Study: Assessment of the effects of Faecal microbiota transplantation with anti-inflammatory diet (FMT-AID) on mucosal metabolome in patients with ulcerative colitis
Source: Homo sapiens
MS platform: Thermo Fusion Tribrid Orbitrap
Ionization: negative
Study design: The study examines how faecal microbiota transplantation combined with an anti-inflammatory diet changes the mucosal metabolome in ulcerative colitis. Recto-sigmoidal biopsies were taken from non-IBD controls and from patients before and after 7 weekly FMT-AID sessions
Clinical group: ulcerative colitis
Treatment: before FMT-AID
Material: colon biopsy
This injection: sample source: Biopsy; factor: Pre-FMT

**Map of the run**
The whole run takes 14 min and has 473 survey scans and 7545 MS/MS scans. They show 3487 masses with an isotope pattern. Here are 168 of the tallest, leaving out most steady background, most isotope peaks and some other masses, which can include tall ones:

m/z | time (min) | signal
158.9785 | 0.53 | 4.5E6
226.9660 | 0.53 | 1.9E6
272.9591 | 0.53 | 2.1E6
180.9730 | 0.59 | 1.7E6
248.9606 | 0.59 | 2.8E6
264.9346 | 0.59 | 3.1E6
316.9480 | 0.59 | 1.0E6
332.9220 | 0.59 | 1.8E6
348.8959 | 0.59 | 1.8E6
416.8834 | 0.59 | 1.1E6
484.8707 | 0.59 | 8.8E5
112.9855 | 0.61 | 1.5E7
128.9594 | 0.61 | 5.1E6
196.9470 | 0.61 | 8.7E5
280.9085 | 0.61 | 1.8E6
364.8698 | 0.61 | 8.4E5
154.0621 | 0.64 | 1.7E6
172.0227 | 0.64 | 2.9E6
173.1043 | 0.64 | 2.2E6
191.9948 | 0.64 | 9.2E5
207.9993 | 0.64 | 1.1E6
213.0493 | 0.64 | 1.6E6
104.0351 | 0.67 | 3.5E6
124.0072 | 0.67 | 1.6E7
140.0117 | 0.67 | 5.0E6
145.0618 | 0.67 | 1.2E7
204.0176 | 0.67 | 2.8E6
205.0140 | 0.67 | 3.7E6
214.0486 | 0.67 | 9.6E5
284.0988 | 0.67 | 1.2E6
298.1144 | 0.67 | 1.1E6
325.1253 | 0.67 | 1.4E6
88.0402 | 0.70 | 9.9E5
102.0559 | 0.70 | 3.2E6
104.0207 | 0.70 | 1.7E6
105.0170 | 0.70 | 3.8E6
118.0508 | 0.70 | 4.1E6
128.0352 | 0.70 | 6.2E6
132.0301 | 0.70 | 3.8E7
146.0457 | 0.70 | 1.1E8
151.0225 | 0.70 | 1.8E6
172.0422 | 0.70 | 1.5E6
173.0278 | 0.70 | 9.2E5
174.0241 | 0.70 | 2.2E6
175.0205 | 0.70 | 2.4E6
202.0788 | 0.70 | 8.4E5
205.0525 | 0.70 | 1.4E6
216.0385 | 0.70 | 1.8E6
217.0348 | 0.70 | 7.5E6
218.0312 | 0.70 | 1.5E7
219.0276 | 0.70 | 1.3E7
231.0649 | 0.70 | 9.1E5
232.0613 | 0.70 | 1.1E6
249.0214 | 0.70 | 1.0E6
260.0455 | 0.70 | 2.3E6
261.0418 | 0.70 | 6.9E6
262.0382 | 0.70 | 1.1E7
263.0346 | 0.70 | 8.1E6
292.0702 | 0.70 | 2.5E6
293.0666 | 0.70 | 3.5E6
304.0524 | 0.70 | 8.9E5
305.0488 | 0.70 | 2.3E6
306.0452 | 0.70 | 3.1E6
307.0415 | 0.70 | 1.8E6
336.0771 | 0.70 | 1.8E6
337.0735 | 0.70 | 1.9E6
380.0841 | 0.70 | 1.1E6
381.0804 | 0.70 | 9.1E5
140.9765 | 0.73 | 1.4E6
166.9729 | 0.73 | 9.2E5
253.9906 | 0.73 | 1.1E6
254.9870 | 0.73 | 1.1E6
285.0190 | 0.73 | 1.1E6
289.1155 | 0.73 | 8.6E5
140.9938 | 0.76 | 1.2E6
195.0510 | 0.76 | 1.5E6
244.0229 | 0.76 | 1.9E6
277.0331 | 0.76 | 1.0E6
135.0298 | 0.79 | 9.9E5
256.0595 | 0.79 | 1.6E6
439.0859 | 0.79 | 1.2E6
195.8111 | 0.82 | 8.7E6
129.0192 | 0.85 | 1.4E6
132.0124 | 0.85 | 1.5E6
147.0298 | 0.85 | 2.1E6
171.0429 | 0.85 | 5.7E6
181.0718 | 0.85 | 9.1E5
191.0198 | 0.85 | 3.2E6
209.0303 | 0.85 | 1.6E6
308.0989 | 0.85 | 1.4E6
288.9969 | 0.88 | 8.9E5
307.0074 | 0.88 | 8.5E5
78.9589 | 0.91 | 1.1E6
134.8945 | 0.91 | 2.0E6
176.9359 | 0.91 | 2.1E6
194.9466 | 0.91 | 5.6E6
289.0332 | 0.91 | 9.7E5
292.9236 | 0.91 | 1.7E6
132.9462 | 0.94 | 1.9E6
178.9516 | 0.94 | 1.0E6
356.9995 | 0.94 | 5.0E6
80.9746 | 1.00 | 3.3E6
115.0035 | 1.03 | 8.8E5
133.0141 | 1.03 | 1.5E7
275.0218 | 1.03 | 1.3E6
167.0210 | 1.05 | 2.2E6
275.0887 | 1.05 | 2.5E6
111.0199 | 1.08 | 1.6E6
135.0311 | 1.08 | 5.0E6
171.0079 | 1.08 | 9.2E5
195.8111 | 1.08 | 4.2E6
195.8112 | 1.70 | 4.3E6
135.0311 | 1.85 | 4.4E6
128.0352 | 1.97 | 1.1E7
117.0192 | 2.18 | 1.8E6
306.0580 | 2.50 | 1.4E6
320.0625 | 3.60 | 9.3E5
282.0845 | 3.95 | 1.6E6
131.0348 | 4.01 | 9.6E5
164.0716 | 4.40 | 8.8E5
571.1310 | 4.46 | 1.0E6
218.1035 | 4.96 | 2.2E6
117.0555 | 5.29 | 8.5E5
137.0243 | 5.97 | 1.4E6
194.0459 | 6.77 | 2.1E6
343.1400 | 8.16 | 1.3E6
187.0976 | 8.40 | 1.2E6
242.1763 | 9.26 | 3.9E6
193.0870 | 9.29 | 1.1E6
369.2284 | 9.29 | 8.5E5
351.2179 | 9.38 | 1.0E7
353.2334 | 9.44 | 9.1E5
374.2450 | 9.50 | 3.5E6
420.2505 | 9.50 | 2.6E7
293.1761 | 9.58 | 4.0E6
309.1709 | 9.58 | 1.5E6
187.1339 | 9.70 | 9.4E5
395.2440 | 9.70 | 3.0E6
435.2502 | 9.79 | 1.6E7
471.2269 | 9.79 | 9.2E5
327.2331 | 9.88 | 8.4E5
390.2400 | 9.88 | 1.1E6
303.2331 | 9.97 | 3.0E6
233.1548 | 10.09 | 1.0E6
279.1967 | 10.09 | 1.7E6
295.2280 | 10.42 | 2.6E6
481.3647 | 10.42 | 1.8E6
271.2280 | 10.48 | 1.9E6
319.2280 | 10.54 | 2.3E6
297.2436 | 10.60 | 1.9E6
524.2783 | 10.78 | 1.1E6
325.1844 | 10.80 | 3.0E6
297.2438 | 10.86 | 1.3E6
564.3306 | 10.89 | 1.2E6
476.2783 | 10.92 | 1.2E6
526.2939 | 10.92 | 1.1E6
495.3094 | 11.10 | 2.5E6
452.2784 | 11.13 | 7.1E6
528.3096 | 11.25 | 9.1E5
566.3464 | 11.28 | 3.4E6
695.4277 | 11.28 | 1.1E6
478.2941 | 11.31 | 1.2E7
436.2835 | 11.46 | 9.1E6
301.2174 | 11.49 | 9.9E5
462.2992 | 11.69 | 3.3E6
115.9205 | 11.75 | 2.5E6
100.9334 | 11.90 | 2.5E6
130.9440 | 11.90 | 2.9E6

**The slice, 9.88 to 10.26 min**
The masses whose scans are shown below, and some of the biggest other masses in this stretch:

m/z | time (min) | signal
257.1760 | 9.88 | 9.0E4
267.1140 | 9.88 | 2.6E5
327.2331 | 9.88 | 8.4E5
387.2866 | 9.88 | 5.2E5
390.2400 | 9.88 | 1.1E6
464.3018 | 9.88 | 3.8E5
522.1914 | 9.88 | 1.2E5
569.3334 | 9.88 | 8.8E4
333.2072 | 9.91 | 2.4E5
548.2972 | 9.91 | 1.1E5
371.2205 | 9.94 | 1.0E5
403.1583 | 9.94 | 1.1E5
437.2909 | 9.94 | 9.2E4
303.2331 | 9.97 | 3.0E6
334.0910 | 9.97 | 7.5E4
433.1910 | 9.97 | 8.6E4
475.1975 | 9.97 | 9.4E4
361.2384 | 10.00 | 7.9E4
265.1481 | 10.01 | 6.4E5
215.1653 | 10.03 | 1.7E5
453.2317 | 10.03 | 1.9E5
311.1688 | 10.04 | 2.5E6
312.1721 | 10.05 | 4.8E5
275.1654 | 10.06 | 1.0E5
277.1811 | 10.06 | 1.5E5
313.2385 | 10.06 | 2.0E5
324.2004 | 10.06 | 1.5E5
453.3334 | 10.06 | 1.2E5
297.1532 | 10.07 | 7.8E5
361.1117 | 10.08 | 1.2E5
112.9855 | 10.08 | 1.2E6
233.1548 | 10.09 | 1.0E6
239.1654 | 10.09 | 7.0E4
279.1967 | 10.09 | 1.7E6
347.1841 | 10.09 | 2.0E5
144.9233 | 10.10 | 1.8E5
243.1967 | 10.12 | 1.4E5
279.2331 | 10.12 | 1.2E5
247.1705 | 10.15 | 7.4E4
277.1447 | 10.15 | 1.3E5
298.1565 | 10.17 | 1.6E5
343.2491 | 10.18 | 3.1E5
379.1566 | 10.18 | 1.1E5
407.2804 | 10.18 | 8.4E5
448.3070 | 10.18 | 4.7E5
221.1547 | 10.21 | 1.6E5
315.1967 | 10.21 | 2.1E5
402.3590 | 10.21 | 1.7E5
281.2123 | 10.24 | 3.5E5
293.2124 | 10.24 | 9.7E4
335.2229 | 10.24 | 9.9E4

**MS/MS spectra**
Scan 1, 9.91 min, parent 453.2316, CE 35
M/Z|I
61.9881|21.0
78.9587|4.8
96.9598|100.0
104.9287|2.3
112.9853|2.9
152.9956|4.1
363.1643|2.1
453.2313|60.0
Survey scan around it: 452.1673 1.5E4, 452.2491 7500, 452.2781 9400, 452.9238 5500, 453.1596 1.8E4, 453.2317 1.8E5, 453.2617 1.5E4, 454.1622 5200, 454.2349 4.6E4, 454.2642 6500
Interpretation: The ion is C24H37O6S-. Another ion of the same compound would help confirm this. Estimated probability 0.94.
Peaks:
m/z 96.9598 HO4S-
m/z 453.2313 precursor

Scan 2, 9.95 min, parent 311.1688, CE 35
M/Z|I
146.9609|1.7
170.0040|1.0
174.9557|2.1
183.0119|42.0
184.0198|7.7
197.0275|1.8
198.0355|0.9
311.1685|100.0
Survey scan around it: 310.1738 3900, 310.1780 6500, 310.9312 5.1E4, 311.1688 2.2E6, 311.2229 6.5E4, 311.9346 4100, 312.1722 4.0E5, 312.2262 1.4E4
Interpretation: The ion is C17H27O3S-. Estimated probability 1.00. Likely class: Benzene and substituted derivatives.
Peaks:
m/z 183.0119 C8H7O3S-
m/z 184.0198 C8H8O3S-•
m/z 197.0275 C9H9O3S-
m/z 311.1685 precursor

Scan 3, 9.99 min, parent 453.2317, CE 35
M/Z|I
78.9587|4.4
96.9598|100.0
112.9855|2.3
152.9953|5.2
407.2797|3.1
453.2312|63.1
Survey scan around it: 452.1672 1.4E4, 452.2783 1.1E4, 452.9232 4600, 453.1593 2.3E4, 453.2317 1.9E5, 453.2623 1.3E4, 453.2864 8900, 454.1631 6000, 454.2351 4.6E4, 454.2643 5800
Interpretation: Likely formula C24H38O6S ([M-H]-, ion C24H37O6S-). Estimated probability 0.79. Likely class: Steroids and steroid derivatives.
Peaks:
m/z 96.9598 HO4S-
m/z 453.2312 precursor
Structure candidates for C24H38O6S [M-H]-, most likely first:
CC(CCC(=O)O)C1CCC2C3CC=C4CC(OS(=O)(=O)O)CCC4(C)C3CCC12C (0.26)
CC(CCC(=O)O)C1CCC2C3C4CC5CC(CCC5(C)C3CCC12C)OS(=O)(=O)O4 (0.12)
CC(=O)CC(C)C1CCC2C3CC(O)C4CC(OS(=O)(=O)O)CCC4(C)C3=CCC12C (0.08)
other (0.54)

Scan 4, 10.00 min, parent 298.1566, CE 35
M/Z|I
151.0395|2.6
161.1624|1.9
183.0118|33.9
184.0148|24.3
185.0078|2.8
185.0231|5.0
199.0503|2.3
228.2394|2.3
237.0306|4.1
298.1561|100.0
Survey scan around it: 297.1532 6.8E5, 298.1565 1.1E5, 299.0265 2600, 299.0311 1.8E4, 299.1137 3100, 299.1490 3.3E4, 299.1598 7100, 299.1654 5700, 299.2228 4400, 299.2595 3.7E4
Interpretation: Likely formula C16H26O3S ([M-H]-, ion C16H25O3S-). Estimated probability 0.93. Likely class: Benzene and substituted derivatives. The selected precursor is its M+1 isotope peak.

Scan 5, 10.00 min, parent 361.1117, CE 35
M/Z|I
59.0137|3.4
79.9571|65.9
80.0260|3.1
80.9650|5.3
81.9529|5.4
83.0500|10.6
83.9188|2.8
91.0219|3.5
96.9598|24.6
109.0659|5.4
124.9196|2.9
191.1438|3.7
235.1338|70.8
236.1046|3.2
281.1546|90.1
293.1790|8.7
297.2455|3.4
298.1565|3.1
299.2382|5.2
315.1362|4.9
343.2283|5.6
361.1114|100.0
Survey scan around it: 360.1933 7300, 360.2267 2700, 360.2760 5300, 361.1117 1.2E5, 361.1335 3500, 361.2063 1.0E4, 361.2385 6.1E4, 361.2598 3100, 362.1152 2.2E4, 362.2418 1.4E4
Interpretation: Likely formula C19H22O5S ([M-H]-, ion C19H21O5S-). Estimated probability 0.91.
Peaks:
m/z 80.9650 HO3S-
m/z 83.0500 C5H7O-
m/z 96.9598 HO4S-
m/z 109.0659 C7H9O-
m/z 281.1546 C19H21O2-
m/z 361.1114 precursor

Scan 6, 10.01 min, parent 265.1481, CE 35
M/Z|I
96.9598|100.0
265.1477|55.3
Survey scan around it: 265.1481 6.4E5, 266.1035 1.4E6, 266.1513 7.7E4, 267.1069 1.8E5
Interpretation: [M-H]- of C12H26O4S; probably Dodecyl sulfate, CCCCCCCCCCCCOS(=O)(=O)O or a near isomer. Estimated probability 0.80. Likely class: Organic sulfuric acids and derivatives.
Peaks:
m/z 96.9598 HO4S-
m/z 265.1477 precursor

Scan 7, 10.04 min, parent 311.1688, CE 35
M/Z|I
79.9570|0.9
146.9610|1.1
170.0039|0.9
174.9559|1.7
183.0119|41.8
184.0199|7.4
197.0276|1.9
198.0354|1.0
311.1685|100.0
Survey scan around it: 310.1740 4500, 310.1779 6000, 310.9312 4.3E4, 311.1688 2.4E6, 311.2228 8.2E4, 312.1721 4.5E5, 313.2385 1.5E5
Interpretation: The ion is C17H27O3S-. Estimated probability 1.00. Likely class: Benzene and substituted derivatives.
Peaks:
m/z 183.0119 C8H7O3S-
m/z 184.0199 C8H8O3S-•
m/z 197.0276 C9H9O3S-
m/z 311.1685 precursor

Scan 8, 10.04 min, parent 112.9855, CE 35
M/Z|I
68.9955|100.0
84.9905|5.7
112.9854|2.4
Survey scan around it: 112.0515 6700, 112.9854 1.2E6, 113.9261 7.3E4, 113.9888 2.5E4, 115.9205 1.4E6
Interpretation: Likely Trifluoroacetic acid, O=C(O)C(F)(F)F (C2HF3O2, [M-H]-). Estimated probability 0.81. Likely class: Carboxylic acids and derivatives.
Peaks:
m/z 68.9955 CF3-
m/z 84.9905 CF3O-
m/z 112.9854 precursor
Structure candidates for C2HF3O2 [M-H]-, most likely first:
Trifluoroacetic acid, O=C(O)C(F)(F)F (0.81)
other (0.19)

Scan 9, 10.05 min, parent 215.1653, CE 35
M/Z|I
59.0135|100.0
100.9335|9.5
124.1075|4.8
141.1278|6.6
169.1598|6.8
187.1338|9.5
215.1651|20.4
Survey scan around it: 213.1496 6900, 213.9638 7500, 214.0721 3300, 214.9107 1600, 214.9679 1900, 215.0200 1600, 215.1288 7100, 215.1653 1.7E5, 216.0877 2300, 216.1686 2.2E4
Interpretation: The ion is C12H23O3-. Estimated probability 1.00.
Peaks:
m/z 59.0135 C2H3O2-
m/z 141.1278 C9H17O-
m/z 169.1598 C11H21O-
m/z 187.1338 C10H19O3-
m/z 215.1651 precursor

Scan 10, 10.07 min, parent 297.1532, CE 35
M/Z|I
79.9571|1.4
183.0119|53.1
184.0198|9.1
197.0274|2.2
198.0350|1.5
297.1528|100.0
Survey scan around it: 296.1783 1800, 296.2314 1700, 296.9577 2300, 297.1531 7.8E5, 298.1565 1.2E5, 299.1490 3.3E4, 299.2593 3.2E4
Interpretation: Likely formula C16H26O3S ([M-H]-, ion C16H25O3S-). Estimated probability 1.00. Likely class: Benzene and substituted derivatives.
Peaks:
m/z 183.0119 C8H7O3S-
m/z 184.0198 C8H8O3S-•
m/z 197.0274 C9H9O3S-
m/z 297.1528 precursor
Structure candidates for C16H26O3S [M-H]-, most likely first:
4-decan-3-ylbenzenesulfonic acid, CCCCCCCC(CC)c1ccc(S(=O)(=O)O)cc1 (0.19)
4-decan-2-ylbenzenesulfonic acid, CCCCCCCCC(C)c1ccc(S(=O)(=O)O)cc1 (0.07)
4-decylbenzenesulfonic acid, CCCCCCCCCCc1ccc(S(=O)(=O)O)cc1 (0.05)
4-decan-5-ylbenzenesulfonic acid, CCCCCC(CCCC)c1ccc(S(=O)(=O)O)cc1 (0.04)
C10-LAS, CCCCCCC(CCC)c1ccc(S(=O)(=O)O)cc1 (0.04)
other (0.61)

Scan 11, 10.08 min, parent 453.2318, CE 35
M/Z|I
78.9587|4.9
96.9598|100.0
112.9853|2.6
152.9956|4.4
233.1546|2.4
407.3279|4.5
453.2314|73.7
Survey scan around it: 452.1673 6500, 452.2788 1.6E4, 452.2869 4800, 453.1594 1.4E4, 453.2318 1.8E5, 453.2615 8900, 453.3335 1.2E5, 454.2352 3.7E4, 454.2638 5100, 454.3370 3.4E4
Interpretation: The ion is C24H37O6S-. Another ion of the same compound would help confirm this. Estimated probability 0.97.
Peaks:
m/z 96.9598 HO4S-
m/z 453.2314 precursor

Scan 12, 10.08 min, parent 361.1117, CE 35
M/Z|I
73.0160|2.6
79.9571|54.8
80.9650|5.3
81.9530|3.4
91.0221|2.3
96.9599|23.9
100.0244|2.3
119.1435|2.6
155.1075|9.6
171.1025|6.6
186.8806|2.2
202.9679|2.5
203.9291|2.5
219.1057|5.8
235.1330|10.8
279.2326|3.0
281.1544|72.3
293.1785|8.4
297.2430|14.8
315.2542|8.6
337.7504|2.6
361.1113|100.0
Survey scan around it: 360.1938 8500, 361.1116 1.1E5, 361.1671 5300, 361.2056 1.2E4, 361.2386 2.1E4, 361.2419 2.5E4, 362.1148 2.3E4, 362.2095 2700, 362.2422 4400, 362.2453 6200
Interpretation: Likely formula C19H22O5S ([M-H]-, ion C19H21O5S-). Estimated probability 0.92.
Peaks:
m/z 80.9650 HO3S-
m/z 96.9599 HO4S-
m/z 155.1075 C9H15O2-
m/z 171.1025 C9H15O3-
m/z 281.1544 C19H21O2-
m/z 361.1113 precursor

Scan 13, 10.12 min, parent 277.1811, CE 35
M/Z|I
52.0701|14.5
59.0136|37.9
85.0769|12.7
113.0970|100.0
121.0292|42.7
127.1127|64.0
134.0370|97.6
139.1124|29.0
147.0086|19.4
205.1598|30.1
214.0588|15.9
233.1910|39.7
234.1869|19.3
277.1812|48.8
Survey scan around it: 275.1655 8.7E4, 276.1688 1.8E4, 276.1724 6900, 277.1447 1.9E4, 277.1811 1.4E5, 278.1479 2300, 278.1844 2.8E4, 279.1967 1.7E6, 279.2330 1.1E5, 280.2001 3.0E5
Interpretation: The ion is C17H25O3-. Estimated probability 0.99. Likely class: Fatty Acyls.
Peaks:
m/z 59.0136 C2H3O2-
m/z 113.0970 C7H13O-
m/z 121.0292 C7H5O2-
m/z 127.1127 C8H15O-
m/z 134.0370 C8H6O2-•
m/z 139.1124 C9H15O-
m/z 205.1598 C14H21O-
m/z 233.1910 C16H25O-
m/z 277.1812 precursor

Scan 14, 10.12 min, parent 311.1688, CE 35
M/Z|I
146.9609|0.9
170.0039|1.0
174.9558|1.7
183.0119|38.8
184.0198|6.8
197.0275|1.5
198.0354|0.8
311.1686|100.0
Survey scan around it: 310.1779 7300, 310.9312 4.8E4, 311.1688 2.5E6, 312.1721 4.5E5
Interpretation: The ion is C17H27O3S-. Estimated probability 1.00. Likely class: Benzene and substituted derivatives.
Peaks:
m/z 183.0119 C8H7O3S-
m/z 184.0198 C8H8O3S-•
m/z 311.1686 precursor

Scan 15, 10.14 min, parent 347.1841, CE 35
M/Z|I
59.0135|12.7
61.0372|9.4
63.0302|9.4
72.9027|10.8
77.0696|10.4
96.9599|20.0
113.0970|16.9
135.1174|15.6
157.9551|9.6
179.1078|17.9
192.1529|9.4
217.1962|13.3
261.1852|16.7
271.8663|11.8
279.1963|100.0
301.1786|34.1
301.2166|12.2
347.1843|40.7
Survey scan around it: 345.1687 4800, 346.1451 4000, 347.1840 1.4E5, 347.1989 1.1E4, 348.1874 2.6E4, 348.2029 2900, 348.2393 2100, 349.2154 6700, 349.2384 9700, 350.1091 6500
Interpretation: The ion is C18H28NaO5-. Estimated probability 0.98. Likely class: Fatty Acyls. Another ion of the same compound would help confirm this.
Peaks:
m/z 59.0135 C2H3O2-
m/z 113.0970 C7H13O-
m/z 135.1174 C10H15-
m/z 179.1078 C11H15O2-
m/z 217.1962 C16H25-
m/z 261.1852 C17H25O2-
m/z 279.1963 C17H27O3-
m/z 301.1786 C17H26NaO3-
m/z 347.1843 precursor

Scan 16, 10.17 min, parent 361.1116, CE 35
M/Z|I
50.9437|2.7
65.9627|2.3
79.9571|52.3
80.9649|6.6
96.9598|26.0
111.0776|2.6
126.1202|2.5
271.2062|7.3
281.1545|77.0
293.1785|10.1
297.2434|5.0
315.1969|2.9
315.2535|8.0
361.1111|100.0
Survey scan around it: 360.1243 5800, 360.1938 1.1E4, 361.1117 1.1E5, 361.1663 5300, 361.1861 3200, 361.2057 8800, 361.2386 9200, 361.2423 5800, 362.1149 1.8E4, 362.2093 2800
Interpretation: Likely formula C19H22O5S ([M-H]-, ion C19H21O5S-). Estimated probability 0.95.
Peaks:
m/z 80.9649 HO3S-
m/z 96.9598 HO4S-
m/z 281.1545 C19H21O2-
m/z 361.1111 precursor

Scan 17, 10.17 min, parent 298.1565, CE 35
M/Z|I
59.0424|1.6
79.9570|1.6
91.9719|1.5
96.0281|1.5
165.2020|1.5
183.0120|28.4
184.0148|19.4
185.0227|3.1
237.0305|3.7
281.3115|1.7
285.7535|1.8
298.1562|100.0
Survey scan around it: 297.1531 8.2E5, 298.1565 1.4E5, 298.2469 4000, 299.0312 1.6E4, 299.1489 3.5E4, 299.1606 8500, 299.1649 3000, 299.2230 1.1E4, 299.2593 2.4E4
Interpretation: Likely formula C16H26O3S ([M-H]-, ion C16H25O3S-). Estimated probability 0.93. Likely class: Benzene and substituted derivatives. The selected precursor is its M+1 isotope peak.

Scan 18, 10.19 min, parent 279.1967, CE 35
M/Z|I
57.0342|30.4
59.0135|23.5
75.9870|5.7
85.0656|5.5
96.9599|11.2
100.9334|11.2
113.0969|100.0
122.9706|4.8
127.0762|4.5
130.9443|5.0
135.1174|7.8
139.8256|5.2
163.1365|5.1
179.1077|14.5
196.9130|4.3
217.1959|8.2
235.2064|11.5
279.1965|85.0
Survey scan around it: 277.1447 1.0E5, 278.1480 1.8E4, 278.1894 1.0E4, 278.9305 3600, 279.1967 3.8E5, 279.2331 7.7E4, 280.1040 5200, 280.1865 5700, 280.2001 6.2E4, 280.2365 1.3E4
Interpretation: The ion is C17H27O3-. Estimated probability 1.00. Likely class: Fatty Acyls.
Peaks:
m/z 57.0342 C3H5O-
m/z 59.0135 C2H3O2-
m/z 85.0656 C5H9O-
m/z 113.0969 C7H13O-
m/z 127.0762 C7H11O2-
m/z 135.1174 C10H15-
m/z 179.1077 C11H15O2-
m/z 217.1959 C16H25-
m/z 235.2064 C16H27O-
m/z 279.1965 precursor

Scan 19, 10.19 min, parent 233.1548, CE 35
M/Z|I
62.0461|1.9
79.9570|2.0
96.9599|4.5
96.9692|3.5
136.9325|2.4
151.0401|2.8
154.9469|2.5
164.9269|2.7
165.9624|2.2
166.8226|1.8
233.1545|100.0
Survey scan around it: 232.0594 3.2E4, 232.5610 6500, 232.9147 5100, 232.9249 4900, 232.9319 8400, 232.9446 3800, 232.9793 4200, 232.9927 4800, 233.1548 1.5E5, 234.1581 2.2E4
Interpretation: Ion formula probably C15H21O2-. A better scan would help confirm this.

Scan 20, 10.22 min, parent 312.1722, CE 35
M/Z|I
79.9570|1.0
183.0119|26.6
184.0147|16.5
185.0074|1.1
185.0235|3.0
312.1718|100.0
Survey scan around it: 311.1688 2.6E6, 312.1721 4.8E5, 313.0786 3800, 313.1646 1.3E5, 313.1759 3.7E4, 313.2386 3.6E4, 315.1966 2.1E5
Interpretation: Likely formula C17H28O3S ([M-H]-, ion C17H27O3S-). Estimated probability 0.93. Likely class: Benzene and substituted derivatives. The selected precursor is its M+1 isotope peak.

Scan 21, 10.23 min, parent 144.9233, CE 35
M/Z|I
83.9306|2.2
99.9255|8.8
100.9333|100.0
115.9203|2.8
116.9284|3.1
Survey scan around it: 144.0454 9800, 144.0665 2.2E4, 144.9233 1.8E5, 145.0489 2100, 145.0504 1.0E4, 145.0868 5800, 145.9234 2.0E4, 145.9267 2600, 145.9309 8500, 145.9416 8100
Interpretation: Reads as inorganic or metal-containing ion. Estimated probability 0.80.

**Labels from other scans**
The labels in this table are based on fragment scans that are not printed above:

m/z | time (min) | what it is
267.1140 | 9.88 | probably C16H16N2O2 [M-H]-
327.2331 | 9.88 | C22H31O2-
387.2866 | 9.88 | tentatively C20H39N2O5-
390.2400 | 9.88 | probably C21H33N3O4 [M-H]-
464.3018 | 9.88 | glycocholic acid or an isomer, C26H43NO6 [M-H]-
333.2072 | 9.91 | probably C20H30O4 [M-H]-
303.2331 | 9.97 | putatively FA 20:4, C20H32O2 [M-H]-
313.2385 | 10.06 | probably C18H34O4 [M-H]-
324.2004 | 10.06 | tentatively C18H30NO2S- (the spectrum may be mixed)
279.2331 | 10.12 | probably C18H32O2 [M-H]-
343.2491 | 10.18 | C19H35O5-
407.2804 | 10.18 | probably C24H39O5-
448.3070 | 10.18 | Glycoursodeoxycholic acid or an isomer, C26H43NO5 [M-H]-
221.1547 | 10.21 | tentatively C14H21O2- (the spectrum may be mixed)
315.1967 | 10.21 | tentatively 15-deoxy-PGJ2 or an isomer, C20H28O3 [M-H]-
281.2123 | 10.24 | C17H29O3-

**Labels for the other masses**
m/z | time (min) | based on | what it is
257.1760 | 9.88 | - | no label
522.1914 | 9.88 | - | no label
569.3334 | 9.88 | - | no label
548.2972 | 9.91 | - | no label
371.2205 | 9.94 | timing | probably [M-H+HCOONa]- of the molecule that gives 303.2331 (putatively FA 20:4)
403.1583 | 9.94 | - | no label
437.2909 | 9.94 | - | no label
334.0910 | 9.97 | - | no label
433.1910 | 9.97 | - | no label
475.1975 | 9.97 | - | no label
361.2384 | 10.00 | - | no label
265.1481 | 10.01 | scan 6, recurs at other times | likely Dodecyl sulfate or an isomer, C12H26O4S [M-H]-, usually a lab contaminant (perhaps background, or a peak's tail)
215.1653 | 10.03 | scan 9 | C12H23O3-
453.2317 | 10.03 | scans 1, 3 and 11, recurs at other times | probably C24H38O6S [M-H]- (perhaps background, or a peak's tail)
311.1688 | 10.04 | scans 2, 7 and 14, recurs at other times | C17H27O3S- (perhaps background, or a peak's tail)
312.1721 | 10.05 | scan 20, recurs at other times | perhaps an isotope peak of C17H27O3S- (perhaps background, or a peak's tail)
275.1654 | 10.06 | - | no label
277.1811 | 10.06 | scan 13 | C17H25O3-
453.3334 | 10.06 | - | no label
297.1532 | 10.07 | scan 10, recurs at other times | probably C16H26O3S [M-H]- (perhaps background, or a peak's tail)
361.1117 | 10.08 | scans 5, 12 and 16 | probably C19H22O5S [M-H]-
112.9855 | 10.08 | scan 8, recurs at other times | likely Trifluoroacetic acid, C2HF3O2 [M-H]-, usually a lab contaminant (perhaps background, or a peak's tail)
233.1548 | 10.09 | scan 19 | tentatively C15H21O2-
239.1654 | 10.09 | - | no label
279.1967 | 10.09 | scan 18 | C17H27O3-
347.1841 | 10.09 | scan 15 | probably C18H28NaO5-
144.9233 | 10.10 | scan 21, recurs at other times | probably an inorganic or metal-containing ion (perhaps background, or a peak's tail)
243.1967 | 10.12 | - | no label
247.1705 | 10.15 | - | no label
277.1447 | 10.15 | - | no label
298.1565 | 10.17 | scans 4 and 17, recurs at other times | perhaps an isotope peak of C16H25O3S- (perhaps background, or a peak's tail)
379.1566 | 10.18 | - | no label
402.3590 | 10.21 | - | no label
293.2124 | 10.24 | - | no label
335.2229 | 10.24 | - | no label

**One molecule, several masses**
- At 9.97 min, 2 masses probably come from one molecule, putatively FA 20:4 (C20H32O2): 303.2331 [M-H]- and 371.2205 [M-H+HCOONa]-.